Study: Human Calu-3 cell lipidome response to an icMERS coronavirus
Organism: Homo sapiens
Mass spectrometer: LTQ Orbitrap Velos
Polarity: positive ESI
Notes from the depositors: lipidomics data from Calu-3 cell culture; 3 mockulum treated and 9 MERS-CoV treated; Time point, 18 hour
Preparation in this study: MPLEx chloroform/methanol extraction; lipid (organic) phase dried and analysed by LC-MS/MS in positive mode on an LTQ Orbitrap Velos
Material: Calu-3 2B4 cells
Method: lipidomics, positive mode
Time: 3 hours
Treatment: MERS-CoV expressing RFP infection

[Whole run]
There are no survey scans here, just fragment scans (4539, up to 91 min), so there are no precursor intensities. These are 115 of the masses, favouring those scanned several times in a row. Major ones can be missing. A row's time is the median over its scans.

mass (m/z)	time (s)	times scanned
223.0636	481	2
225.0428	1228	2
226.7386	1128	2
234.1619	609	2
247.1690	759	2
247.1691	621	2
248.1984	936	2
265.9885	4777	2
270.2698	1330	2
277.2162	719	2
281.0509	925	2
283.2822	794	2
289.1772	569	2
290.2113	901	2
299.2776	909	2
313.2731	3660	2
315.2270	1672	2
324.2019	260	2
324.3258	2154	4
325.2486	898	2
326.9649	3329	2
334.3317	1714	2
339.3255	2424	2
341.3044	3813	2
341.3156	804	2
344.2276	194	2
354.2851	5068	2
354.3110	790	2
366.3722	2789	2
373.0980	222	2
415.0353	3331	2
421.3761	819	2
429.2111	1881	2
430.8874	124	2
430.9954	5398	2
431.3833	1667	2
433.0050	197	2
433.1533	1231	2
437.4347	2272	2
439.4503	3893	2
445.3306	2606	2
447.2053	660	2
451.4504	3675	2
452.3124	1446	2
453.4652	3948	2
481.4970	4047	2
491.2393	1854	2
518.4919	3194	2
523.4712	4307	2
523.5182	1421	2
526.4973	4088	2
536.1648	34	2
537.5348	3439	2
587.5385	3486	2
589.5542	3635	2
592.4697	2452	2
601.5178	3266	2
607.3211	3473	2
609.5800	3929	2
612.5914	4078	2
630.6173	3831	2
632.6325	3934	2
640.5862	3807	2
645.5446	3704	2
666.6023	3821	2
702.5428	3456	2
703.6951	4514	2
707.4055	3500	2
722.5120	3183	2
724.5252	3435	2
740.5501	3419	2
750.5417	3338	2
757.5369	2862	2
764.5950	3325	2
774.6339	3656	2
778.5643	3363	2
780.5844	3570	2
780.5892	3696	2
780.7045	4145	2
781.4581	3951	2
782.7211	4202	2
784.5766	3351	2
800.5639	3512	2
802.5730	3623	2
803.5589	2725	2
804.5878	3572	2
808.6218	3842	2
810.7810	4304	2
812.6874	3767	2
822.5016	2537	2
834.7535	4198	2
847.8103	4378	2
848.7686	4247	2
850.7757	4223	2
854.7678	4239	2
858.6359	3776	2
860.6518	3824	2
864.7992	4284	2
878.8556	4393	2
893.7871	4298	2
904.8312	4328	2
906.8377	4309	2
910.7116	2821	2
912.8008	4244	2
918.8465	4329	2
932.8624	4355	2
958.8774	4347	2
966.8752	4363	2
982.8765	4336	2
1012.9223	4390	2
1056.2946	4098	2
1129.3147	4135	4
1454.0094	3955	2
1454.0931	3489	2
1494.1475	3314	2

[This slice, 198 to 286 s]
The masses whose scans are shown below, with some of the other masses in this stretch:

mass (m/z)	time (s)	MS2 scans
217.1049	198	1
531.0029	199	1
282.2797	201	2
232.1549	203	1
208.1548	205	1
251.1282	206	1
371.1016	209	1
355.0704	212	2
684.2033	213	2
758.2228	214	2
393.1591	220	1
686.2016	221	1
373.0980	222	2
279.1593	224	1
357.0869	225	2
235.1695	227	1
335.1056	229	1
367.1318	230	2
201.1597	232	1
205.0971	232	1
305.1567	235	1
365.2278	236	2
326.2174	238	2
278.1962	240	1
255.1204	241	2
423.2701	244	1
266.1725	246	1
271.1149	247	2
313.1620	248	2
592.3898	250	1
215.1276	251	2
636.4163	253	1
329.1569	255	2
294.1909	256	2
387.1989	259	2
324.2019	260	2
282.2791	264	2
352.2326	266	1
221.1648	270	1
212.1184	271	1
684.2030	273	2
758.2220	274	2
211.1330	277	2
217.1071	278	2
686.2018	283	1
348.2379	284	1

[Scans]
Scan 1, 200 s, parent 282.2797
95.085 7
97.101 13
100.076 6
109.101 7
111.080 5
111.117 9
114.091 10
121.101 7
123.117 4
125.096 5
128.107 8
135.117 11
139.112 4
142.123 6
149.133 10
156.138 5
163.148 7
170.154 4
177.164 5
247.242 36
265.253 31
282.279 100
Tentatively the lipid FA 18:1 amide (C18H35NO, [M+H]+).
Peak assignments:
  95.085 C7H11+
  97.101 C7H13+
  100.076 C5H10NO+
  109.101 C8H13+
  111.080 C7H11O+
  111.117 C8H15+
  114.091 C6H12NO+
  121.101 C9H13+
  123.117 C9H15+
  125.096 C8H13O+
  128.107 C7H14NO+
  135.117 C10H15+
  139.112 C9H15O+
  142.123 C8H16NO+
  149.133 C11H17+
  156.138 C9H18NO+
  170.154 C10H20NO+
  247.242 C18H31+
  265.253 C18H33O+
  282.279 precursor

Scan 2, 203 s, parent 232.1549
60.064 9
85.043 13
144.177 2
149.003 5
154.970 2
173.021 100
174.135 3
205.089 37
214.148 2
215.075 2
Best ion formula, uncertain: C11H22NO4+. This scan alone may not settle the call. Some main peaks are unassigned, so the spectrum may be mixed.

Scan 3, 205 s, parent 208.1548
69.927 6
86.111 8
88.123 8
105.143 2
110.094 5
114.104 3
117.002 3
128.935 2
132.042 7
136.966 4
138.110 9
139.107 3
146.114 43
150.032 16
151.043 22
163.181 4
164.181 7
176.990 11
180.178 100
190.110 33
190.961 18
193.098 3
Best ion formula, uncertain: C9H22NO4+. This scan alone may not settle the call. Some main peaks are unassigned, so the spectrum may be mixed.

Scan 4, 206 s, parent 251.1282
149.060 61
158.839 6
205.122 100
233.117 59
C14H19O4+; most likely C14H18O4 as [M+H]+. No structure assigned. Class: Organooxygen compounds.
Ranked candidates for C14H18O4 [M+H]+:
  5-(4-ethoxyphenyl)-3-methyl-5-oxopentanoic acid, CCOc1ccc(C(=O)CC(C)CC(=O)O)cc1: 0.22
  6-(4-ethoxyphenyl)-6-oxohexanoic acid, CCOc1ccc(C(=O)CCCCC(=O)O)cc1: 0.17
  something else: 0.61
Peak assignments:
  149.060 C9H9O2+
  205.122 C13H17O2+
  233.117 C14H17O3+

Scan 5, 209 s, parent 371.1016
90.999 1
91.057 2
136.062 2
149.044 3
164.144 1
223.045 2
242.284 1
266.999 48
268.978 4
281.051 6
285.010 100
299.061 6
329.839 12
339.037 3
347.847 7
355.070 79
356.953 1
Reads as siloxane background ion. This scan alone may not settle the call.

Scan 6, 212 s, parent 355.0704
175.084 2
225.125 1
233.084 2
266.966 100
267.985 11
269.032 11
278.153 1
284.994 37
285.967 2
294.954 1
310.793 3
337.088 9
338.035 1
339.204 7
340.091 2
Reads as siloxane background ion. This scan alone may not settle the call.

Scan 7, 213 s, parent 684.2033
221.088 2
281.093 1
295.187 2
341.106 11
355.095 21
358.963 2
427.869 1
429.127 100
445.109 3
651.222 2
Reads as siloxane background ion. This scan alone may not settle the call.

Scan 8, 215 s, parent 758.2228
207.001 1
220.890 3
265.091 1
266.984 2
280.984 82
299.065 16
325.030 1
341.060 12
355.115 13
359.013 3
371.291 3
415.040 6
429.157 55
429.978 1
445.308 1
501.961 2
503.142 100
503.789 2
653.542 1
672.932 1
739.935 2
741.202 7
Reads as siloxane background ion. This scan alone may not settle the call.

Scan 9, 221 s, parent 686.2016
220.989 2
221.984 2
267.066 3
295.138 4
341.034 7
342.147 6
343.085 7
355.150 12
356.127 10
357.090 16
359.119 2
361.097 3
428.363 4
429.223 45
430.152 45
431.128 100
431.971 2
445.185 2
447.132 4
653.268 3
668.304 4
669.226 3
Reads as siloxane background ion. This scan alone may not settle the call.

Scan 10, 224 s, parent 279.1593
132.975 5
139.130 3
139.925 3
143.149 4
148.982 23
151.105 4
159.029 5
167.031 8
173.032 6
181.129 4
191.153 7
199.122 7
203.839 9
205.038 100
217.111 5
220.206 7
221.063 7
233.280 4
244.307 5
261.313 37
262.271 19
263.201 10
Best ion formula, uncertain: C16H23O4+. This scan alone may not settle the call. Some main peaks are unassigned, so the spectrum may be mixed.

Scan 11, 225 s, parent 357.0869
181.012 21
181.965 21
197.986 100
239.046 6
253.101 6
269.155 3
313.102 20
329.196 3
Likely Penicillin G, CC1(C)SC2C(NC(=O)Cc3ccccc3)C(=O)N2C1C(=O)O or a close isomer (C16H18N2O4S, [M+Na]+). Class: Peptidomimetics. This scan alone may not settle the call.
Peak assignments:
  181.965 C5H3NaO4S+•
  197.986 C7H4NO4S+

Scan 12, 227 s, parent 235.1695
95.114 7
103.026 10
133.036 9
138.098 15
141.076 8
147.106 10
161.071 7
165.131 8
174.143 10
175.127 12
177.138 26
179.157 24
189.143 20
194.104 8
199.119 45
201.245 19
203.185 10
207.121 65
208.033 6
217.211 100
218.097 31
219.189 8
Best ion formula, uncertain: C15H23O2+. This scan alone may not settle the call. Some main peaks are unassigned, so the spectrum may be mixed.

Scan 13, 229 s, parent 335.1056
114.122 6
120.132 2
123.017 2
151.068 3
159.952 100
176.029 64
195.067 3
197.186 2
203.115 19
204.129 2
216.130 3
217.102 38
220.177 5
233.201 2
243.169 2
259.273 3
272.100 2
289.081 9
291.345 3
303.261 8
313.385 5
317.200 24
Appears at about the same time as scan 11, and the two masses fit one molecule, C16H18N2O4S, as [M+Na]+ there and [M+H]+ here. That would make the ion C16H19N2O4S+.

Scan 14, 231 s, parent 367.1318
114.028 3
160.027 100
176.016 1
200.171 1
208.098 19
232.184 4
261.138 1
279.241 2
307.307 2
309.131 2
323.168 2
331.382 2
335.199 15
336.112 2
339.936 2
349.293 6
Tentatively COC(=O)C(NC(=O)Cc1ccccc1)C1NC(C(=O)O)C(C)(C)S1 (C17H22N2O5S, [M+H]+). This scan alone may not settle the call.
Ranked candidates for C17H22N2O5S [M+H]+:
  COC(=O)C(NC(=O)Cc1ccccc1)C1NC(C(=O)O)C(C)(C)S1: 0.67
  something else: 0.33

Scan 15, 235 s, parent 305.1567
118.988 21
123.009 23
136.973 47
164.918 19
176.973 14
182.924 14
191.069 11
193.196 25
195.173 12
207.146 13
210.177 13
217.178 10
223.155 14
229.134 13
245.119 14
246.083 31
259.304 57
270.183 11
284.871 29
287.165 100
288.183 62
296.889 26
Composition C12H26NaO7+; not identified further. This ion alone may not settle the call. Some main peaks are unassigned, so the spectrum may be mixed.

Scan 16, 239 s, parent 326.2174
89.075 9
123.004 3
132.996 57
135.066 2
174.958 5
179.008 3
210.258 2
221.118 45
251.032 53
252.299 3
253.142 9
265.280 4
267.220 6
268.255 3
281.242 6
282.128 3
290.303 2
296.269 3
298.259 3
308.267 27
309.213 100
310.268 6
Composition C14H32NO7+; not identified further. This scan alone may not settle the call. Some main peaks are unassigned, so the spectrum may be mixed.

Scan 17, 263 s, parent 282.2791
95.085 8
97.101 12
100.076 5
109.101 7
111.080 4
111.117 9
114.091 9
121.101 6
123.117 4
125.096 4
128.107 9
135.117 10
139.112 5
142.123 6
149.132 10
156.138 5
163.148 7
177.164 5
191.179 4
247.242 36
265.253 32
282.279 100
Tentatively the lipid FA 18:1 amide (C18H35NO, [M+H]+).
Peak assignments:
  95.085 C7H11+
  97.101 C7H13+
  100.076 C5H10NO+
  109.101 C8H13+
  111.080 C7H11O+
  111.117 C8H15+
  114.091 C6H12NO+
  121.101 C9H13+
  123.117 C9H15+
  125.096 C8H13O+
  128.107 C7H14NO+
  135.117 C10H15+
  139.112 C9H15O+
  142.123 C8H16NO+
  149.132 C11H17+
  156.138 C9H18NO+
  247.242 C18H31+
  265.253 C18H33O+
  282.279 precursor

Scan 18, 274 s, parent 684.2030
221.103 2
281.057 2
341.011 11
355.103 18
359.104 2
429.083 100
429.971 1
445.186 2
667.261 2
Reads as siloxane background ion. This scan alone may not settle the call.

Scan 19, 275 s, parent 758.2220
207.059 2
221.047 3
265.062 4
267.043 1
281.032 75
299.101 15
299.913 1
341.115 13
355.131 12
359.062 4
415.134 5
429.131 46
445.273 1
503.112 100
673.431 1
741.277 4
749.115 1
Reads as siloxane background ion. This scan alone may not settle the call.

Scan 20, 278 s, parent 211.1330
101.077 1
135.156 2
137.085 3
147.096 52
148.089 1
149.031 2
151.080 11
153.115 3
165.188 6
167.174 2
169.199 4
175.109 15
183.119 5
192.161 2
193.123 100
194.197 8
Best ion formula, uncertain: C12H19O3+.
Peak assignments:
  193.123 C12H17O2+

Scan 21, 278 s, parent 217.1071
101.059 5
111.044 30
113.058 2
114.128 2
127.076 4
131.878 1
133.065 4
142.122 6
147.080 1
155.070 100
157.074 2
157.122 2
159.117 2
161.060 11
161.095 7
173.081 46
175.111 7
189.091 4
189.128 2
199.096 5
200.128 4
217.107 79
Tentative formulas, best first: C10H17O5+, score 0.90. Top candidate: [M+H]+ of C10H16O5. If C10H17O5+: assigned ions: 199.096 C10H15O4+, 173.081 C8H13O4+, 155.070 C8H11O3+, 133.065 C9H9O+, 111.044 C6H7O2+, 101.059 C5H9O2+.

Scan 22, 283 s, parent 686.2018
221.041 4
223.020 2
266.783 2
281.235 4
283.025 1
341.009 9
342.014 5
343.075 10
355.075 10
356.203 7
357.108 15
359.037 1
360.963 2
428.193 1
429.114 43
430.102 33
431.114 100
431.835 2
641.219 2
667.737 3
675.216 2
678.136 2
Reads as siloxane background ion. This scan alone may not settle the call.

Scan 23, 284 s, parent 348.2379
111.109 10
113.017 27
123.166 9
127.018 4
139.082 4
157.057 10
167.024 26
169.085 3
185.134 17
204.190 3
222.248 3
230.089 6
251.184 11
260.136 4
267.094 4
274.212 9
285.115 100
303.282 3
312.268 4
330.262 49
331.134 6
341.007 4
Best ion formula, uncertain: C17H34NO6+. This scan alone may not settle the call. Some main peaks are unassigned, so the spectrum may be mixed.

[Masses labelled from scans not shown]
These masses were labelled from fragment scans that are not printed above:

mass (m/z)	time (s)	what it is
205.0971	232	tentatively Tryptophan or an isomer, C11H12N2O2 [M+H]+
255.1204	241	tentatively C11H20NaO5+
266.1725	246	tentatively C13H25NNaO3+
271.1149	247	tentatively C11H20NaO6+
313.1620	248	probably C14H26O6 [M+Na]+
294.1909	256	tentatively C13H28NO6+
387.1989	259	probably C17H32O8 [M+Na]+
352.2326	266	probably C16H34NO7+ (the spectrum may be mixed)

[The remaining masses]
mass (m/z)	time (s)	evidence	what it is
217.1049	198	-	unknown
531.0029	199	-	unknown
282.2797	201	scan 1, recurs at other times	tentatively FA 18:1 amide, C18H35NO [M+H]+, usually a lab contaminant (perhaps background, or a peak's tail)
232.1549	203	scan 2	tentatively C11H22NO4+ (the spectrum may be mixed)
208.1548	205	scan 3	tentatively C9H22NO4+ (the spectrum may be mixed)
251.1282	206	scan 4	probably C14H18O4 [M+H]+
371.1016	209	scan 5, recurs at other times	probably a siloxane background ion (perhaps background, or a peak's tail)
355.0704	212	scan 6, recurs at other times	probably a siloxane background ion (perhaps background, or a peak's tail)
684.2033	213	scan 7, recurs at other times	probably a siloxane background ion (perhaps background, or a peak's tail)
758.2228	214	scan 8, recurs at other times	probably a siloxane background ion (perhaps background, or a peak's tail)
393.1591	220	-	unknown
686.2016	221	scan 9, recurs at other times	probably a siloxane background ion (perhaps background, or a peak's tail)
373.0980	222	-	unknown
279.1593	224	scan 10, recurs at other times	tentatively C16H23O4+ (the spectrum may be mixed) (perhaps background, or a peak's tail)
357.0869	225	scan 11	likely Penicillin G or an isomer, C16H18N2O4S [M+Na]+
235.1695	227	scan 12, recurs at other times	tentatively C15H23O2+ (the spectrum may be mixed) (perhaps background, or a peak's tail)
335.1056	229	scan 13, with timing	probably [M+H]+ of the molecule that gives 357.0869 (likely Penicillin G or an isomer)
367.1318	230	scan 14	tentatively COC(=O)C(NC(=O)Cc1ccccc1)C1NC(C(=O)O)C(C)(C)S1, C17H22N2O5S [M+H]+
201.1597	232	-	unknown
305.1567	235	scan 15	probably C12H26NaO7+ (the spectrum may be mixed)
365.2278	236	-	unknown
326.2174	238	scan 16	probably C14H32NO7+ (the spectrum may be mixed)
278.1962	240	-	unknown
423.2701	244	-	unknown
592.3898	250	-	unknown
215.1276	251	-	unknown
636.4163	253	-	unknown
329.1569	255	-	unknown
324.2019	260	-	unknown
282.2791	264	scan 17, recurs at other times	tentatively FA 18:1 amide, C18H35NO [M+H]+, usually a lab contaminant (perhaps background, or a peak's tail)
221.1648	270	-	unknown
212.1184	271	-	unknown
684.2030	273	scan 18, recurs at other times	probably a siloxane background ion (perhaps background, or a peak's tail)
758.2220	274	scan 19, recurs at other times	probably a siloxane background ion (perhaps background, or a peak's tail)
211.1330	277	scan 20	tentatively C12H19O3+
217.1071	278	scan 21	unknown
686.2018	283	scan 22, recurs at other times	probably a siloxane background ion (perhaps background, or a peak's tail)
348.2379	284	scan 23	tentatively C17H34NO6+ (the spectrum may be mixed)

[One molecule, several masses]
- At 225 s, 2 masses probably come from one molecule, likely Penicillin G or an isomer (C16H18N2O4S): 357.0869 [M+Na]+ and 335.1056 [M+H]+.